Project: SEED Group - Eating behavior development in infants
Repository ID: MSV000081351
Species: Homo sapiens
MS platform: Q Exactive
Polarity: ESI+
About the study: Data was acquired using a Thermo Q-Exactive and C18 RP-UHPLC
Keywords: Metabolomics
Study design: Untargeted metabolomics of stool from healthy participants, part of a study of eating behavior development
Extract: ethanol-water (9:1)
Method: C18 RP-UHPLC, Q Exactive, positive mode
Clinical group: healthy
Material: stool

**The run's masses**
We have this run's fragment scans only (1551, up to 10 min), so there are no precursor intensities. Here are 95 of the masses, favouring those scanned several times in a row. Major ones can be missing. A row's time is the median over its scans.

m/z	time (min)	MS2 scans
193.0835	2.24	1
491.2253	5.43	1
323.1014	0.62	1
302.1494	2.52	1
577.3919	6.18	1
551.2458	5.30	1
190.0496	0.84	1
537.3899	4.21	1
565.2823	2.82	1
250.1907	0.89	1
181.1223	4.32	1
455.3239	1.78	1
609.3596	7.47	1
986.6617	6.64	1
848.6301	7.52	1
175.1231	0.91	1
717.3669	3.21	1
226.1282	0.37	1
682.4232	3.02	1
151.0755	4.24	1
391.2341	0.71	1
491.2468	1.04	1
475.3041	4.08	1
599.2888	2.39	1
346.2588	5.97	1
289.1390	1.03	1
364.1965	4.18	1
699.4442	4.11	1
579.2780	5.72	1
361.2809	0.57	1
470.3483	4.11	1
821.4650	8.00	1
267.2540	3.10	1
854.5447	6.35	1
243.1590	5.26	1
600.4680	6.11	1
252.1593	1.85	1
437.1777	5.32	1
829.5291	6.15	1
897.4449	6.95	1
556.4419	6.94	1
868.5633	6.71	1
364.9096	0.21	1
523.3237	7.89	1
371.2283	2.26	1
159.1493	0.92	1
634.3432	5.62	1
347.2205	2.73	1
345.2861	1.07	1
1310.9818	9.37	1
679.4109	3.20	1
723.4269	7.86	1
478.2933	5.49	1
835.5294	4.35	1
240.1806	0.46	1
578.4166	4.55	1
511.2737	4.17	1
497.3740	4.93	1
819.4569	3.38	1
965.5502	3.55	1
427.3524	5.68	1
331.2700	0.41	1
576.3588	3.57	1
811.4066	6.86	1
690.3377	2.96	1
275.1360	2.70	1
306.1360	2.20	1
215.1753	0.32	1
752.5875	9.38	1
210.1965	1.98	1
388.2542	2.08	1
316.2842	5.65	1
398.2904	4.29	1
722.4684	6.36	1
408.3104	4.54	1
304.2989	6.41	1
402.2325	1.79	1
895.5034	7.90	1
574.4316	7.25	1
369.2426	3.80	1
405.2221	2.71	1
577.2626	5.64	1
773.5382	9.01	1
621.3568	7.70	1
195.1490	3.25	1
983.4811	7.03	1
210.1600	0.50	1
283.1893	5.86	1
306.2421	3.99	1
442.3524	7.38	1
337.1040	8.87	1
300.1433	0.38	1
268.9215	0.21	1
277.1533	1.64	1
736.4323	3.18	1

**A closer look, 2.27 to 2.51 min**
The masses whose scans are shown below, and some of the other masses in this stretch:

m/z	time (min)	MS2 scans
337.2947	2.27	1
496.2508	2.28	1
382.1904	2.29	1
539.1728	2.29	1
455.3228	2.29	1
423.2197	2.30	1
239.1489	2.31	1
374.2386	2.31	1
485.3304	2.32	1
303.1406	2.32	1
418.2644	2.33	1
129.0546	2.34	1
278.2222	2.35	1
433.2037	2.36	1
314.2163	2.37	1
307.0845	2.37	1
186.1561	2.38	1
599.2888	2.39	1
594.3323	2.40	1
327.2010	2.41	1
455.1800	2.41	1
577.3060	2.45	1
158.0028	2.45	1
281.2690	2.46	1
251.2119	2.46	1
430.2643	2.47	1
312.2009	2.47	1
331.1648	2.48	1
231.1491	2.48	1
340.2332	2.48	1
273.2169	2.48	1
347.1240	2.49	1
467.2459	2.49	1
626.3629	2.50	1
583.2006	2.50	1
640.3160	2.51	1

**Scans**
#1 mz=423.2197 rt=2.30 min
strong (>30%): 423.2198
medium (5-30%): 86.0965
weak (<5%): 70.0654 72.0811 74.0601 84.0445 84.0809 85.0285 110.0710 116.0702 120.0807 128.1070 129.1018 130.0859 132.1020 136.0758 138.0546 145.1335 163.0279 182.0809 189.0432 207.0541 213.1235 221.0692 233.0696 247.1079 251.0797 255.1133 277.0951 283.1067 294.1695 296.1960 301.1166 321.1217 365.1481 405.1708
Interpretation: By mass alone: 145.1335 C7H17N2O+, 136.0758 C8H10NO+, 132.1020 C6H14NO2+, 128.1070 C7H14NO+, 120.0807 C8H10N+, 116.0702 C5H10NO2+, 110.0710 C5H8N3+, 86.0965 C5H12N+, 85.0285 C4H5O2+, 84.0809 C5H10N+, 84.0445 C4H6NO+, 74.0601 C3H8NO+, 72.0811 C4H10N+, 70.0654 C4H8N+.

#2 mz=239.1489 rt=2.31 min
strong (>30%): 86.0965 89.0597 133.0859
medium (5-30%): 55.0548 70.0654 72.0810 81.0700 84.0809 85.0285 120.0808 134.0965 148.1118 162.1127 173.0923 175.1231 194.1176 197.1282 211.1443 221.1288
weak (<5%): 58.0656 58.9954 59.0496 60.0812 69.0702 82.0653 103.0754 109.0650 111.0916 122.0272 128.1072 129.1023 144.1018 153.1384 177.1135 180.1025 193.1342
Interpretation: By mass alone: 162.1127 C7H16NO3+, 134.0965 C9H12N+, 120.0808 C8H10N+, 89.0597 C4H9O2+, 86.0965 C5H12N+, 84.0809 C5H10N+, 72.0810 C4H10N+, 70.0654 C4H8N+, 55.0548 C4H7+.

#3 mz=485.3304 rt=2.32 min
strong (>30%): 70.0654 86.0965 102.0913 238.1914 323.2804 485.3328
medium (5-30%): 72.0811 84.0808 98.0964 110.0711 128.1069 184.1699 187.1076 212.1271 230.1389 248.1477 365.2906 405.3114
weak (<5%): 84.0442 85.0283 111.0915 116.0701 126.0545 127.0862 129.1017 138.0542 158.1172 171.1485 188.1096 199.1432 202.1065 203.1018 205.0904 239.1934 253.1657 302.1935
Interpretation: Tentative composition C24H45N4O6+. Estimated probability 0.67.
Peaks:
70.0654 = C4H8N+
72.0811 = C4H10N+
84.0442 = C4H6NO+
84.0808 = C5H10N+
85.0283 = C4H5O2+
86.0965 = C5H12N+
98.0964 = C6H12N+
102.0913 = C5H12NO+
110.0711 = C5H8N3+
116.0701 = C5H10NO2+
128.1069 = C7H14NO+
129.1017 = C6H13N2O+
138.0542 = C7H8NO2+
158.1172 = C8H16NO2+
171.1485 = C9H19N2O+
184.1699 = C11H22NO+
187.1076 = C8H15N2O3+
199.1432 = C10H19N2O2+
203.1018 = C8H15N2O4+
230.1389 = C11H20NO4+
238.1914 = C13H24N3O+
323.2804 = C18H35N4O+
485.3328 = C24H45N4O6+ (precursor)

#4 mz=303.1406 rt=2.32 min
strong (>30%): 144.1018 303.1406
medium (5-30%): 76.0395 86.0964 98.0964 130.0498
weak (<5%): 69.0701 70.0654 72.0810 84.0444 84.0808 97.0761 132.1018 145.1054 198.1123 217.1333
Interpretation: By mass alone: 98.0964 C6H12N+, 86.0964 C5H12N+, 76.0395 C2H6NO2+.

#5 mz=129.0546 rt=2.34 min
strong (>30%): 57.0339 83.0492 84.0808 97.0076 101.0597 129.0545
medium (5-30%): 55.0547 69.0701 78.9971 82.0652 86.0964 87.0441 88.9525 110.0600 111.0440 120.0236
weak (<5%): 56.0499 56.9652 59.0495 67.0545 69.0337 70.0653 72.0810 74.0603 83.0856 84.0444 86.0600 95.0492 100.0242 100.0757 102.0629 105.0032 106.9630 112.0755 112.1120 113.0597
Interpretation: Precursor loses H2O to 111.0440, CO to 101.0597, CH2O2 to 83.0492, C2H2O3 to 55.0547. By mass alone: 111.0440 C6H7O2+, 101.0597 C5H9O2+, 87.0441 C4H7O2+, 84.0444 C4H6NO+, 83.0492 C5H7O+, 69.0701 C5H9+, 67.0545 C5H7+, 57.0339 C3H5O+, 55.0547 C4H7+.

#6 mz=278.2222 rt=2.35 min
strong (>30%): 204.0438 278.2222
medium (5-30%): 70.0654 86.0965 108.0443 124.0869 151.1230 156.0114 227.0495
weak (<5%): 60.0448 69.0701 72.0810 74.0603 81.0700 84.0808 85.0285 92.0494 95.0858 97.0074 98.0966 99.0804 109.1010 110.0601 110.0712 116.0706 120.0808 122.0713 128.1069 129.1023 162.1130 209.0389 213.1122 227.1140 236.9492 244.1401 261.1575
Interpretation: By mass alone: 151.1230 C9H15N2+, 124.0869 C6H10N3+, 120.0808 C8H10N+, 108.0443 C6H6NO+, 92.0494 C6H6N+, 86.0965 C5H12N+, 84.0808 C5H10N+, 72.0810 C4H10N+, 70.0654 C4H8N+.

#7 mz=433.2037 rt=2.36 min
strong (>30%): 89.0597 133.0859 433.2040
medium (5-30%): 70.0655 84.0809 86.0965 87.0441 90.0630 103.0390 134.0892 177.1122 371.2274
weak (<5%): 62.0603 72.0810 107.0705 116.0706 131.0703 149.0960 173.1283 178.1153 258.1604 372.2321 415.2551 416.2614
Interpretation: By mass alone: 103.0390 C4H7O3+, 89.0597 C4H9O2+, 87.0441 C4H7O2+, 86.0965 C5H12N+, 84.0809 C5H10N+, 70.0655 C4H8N+.

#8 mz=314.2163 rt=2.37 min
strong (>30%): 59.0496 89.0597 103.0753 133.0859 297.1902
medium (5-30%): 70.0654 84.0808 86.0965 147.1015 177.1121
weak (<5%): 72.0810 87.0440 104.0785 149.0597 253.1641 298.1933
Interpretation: [M+NH4]+ of C13H28O7, probably hexaethylene glycol monomethyl ether, COCCOCCOCCOCCOCCOCCO. Estimated probability 0.78. Likely class: Organooxygen compounds.
Chance of each structure for C13H28O7 [M+NH4]+:
hexaethylene glycol monomethyl ether, COCCOCCOCCOCCOCCOCCO 78%
other 22%
Peaks:
59.0496 = C3H7O+
89.0597 = C4H9O2+
103.0753 = C5H11O2+ (piece *CCOCCOC)
147.1015 = C7H15O3+ (piece *CCOCCOCCOC)
149.0597 = C9H9O2+
297.1902 = C13H29O7+ (NH3 lost)

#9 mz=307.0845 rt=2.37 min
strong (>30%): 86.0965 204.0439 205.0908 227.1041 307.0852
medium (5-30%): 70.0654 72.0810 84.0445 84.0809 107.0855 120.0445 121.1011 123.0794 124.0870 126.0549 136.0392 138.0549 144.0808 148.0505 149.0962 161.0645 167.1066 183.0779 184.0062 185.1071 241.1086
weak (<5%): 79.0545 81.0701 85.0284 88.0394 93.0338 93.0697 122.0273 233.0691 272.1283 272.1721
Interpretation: Tentative composition C13H15N4O3S+. A better scan would help confirm this.

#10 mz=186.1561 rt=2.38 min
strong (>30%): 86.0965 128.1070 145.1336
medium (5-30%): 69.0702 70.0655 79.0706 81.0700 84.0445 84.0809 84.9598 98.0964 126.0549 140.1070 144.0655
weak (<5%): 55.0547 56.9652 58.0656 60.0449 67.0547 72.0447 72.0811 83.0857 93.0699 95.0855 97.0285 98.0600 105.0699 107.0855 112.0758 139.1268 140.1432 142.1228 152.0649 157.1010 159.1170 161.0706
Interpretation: No confident match or formula.

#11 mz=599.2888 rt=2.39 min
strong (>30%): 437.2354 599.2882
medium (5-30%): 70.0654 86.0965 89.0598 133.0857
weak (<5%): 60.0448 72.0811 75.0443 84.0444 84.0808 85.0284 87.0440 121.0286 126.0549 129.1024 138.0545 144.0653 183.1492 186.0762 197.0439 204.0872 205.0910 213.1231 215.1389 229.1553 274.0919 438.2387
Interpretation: Precursor loses C6H10O5 to 437.2354. By mass alone: 144.0653 C6H10NO3+, 126.0549 C6H8NO2+, 89.0598 C4H9O2+, 86.0965 C5H12N+, 84.0808 C5H10N+, 84.0444 C4H6NO+, 70.0654 C4H8N+.

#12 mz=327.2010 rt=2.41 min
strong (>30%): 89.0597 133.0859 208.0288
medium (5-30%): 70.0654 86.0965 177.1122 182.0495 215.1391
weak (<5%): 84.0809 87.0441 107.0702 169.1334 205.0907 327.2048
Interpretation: By mass alone: 89.0597 C4H9O2+, 86.0965 C5H12N+, 70.0654 C4H8N+.

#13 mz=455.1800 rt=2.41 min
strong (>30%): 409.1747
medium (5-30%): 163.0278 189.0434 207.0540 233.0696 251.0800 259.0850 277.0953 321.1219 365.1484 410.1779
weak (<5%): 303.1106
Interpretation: Reads as metal adduct ion. Estimated probability 0.56.

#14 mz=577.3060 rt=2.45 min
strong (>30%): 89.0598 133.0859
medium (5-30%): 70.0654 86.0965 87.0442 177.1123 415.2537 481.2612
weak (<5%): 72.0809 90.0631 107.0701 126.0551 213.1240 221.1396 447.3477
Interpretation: Likely formula C24H48O15 ([M+H]+, ion C24H49O15+). Estimated probability 0.90. Likely class: Organooxygen compounds.
Chance of each structure for C24H48O15 [M+H]+:
OCCOCCOCCOCCOCCOCCOCCOCCOCCOC1OC(CO)C(O)C(O)C1O (in silico) 22%
other 78%
Peaks:
87.0442 = C4H7O2+
89.0598 = C4H9O2+
177.1123 = C8H17O4+
415.2537 = C18H39O10+

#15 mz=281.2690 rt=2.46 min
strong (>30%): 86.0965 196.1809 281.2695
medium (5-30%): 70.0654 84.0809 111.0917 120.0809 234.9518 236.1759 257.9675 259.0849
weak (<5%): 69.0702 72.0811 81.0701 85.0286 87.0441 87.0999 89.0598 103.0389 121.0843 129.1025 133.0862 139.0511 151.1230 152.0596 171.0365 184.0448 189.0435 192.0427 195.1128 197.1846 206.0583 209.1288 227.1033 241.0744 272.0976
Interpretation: By mass alone: 151.1230 C9H15N2+, 111.0917 C6H11N2+, 86.0965 C5H12N+, 84.0809 C5H10N+, 72.0811 C4H10N+, 70.0654 C4H8N+, 69.0702 C5H9+.

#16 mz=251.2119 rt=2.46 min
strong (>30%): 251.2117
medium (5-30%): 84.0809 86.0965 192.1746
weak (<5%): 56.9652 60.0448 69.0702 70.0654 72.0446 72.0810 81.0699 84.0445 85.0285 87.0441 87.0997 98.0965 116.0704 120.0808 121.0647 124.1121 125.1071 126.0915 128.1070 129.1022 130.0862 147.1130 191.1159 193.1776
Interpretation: Tentative composition C15H27N2O+. Estimated probability 0.63.
Peaks:
60.0448 = C2H6NO+
69.0702 = C5H9+
70.0654 = C4H8N+
72.0446 = C3H6NO+
72.0810 = C4H10N+
84.0809 = C5H10N+
86.0965 = C5H12N+
98.0965 = C6H12N+
120.0808 = C8H10N+
121.0647 = C8H9O+
124.1121 = C8H14N+
125.1071 = C7H13N2+
126.0915 = C7H12NO+
128.1070 = C7H14NO+
129.1022 = C6H13N2O+
192.1746 = C13H22N+ (C2H5NO lost)
251.2117 = C15H27N2O+ (precursor)

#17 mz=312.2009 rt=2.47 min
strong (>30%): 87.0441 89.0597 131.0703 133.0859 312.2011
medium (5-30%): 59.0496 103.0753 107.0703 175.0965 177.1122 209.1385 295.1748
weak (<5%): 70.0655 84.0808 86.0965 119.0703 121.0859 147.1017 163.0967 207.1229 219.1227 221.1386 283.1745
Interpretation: Likely formula C13H26O7 ([M+NH4]+, ion C13H30NO7+). Estimated probability 0.80.
Chance of each structure for C13H26O7 [M+NH4]+:
COCCOCCOCCOCCOCCC(=O)OC 29%
OCCOCCOCCOCCOCCOCC1CO1 4%
COCCOCCOCCOCCOCCOCC=O 4%
other 63%
Peaks:
59.0496 = C3H7O+
87.0441 = C4H7O2+
89.0597 = C4H9O2+
103.0753 = C5H11O2+
107.0703 = C4H11O3+
131.0703 = C6H11O3+
177.1122 = C8H17O4+
207.1229 = C9H19O5+
209.1385 = C9H21O5+
219.1227 = C10H19O5+
295.1748 = C13H27O7+ (NH3 lost)
312.2011 = C13H30NO7+ (precursor)

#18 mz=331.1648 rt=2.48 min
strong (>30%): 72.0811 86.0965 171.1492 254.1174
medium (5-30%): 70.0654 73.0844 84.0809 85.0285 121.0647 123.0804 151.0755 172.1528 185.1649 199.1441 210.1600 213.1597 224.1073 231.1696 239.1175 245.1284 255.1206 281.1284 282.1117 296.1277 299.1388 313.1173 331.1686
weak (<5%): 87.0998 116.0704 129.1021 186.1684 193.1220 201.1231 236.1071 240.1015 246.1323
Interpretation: Likely formula C18H22N2O4 ([M+H]+, ion C18H23N2O4+). A better scan would help confirm this. Estimated probability 0.76.
Peaks:
70.0654 = C4H8N+
72.0811 = C4H10N+
84.0809 = C5H10N+
85.0285 = C4H5O2+
86.0965 = C5H12N+
116.0704 = C5H10NO2+
121.0647 = C8H9O+
123.0804 = C8H11O+
129.1021 = C6H13N2O+
151.0755 = C9H11O2+
193.1220 = C12H17O2+
199.1441 = C10H19N2O2+
201.1231 = C9H17N2O3+
224.1073 = C15H14NO+
236.1071 = C16H14NO+
239.1175 = C15H15N2O+ (C3H8O3 lost)
240.1015 = C15H14NO2+ (C3H9NO2 lost)
245.1284 = C14H17N2O2+ (C4H6O2 lost)
254.1174 = C16H16NO2+ (C2H7NO2 lost)
281.1284 = C17H17N2O2+
282.1117 = C17H16NO3+
296.1277 = C18H18NO3+ (H2O + NH3 lost)
299.1388 = C17H19N2O3+ (CH4O lost)
331.1686 = C18H23N2O4+ (precursor)

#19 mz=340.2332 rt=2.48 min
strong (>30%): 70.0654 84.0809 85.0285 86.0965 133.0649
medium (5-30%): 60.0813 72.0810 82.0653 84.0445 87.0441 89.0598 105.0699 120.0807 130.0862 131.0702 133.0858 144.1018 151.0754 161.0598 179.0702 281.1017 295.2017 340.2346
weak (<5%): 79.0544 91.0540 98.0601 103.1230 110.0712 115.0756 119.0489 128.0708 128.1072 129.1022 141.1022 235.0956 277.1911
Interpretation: Tentative composition C15H34NO7+. This ion alone may not settle the call. Estimated probability 0.88.
Peaks:
60.0813 = C3H10N+
70.0654 = C4H8N+
72.0810 = C4H10N+
79.0544 = C6H7+
82.0653 = C5H8N+
84.0445 = C4H6NO+
84.0809 = C5H10N+
85.0285 = C4H5O2+
86.0965 = C5H12N+
87.0441 = C4H7O2+
89.0598 = C4H9O2+
105.0699 = C8H9+
119.0489 = C8H7O+
120.0807 = C8H10N+
128.1072 = C7H14NO+
130.0862 = C6H12NO2+
131.0702 = C6H11O3+
133.0649 = C9H9O+
144.1018 = C7H14NO2+
151.0754 = C9H11O2+
161.0598 = C10H9O2+
179.0702 = C10H11O3+
340.2346 = C15H34NO7+ (precursor)

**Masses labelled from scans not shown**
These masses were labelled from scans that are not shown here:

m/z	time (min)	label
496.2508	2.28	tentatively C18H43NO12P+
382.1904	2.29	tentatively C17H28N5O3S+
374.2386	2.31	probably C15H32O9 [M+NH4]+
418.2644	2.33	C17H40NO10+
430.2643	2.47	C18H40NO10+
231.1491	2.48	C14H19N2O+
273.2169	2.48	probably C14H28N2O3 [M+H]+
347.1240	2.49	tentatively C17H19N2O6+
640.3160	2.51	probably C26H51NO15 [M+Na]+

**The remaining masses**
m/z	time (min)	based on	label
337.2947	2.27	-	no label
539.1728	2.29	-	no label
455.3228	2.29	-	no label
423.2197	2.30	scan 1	no label
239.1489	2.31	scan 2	no label
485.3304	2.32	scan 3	tentatively C24H45N4O6+
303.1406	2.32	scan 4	no label
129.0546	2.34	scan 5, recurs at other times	no label (perhaps background, or a peak's tail)
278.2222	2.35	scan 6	no label
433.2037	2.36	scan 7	no label
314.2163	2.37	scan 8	likely hexaethylene glycol monomethyl ether, C13H28O7 [M+NH4]+, usually a lab contaminant
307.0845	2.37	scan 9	tentatively C13H15N4O3S+
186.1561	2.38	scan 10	no label
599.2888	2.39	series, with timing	probably [M+Na]+ of the molecule that gives 577.3060 (C24H48O15)
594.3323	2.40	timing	probably [M+NH4]+ of the molecule that gives 577.3060 (C24H48O15)
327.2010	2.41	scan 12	no label
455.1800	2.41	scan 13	probably a metal adduct ion
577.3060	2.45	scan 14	probably C24H48O15 [M+H]+
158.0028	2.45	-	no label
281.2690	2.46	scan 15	no label
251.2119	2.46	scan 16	tentatively C15H27N2O+
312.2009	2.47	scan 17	probably C13H26O7 [M+NH4]+
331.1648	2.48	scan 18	probably C18H22N2O4 [M+H]+
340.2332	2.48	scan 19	tentatively C15H34NO7+
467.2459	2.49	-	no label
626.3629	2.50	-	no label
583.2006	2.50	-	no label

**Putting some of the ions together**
- At 2.45 min, 3 masses probably come from one molecule, C24H48O15: 577.3060 [M+H]+, 599.2888 [M+Na]+ and 594.3323 [M+NH4]+.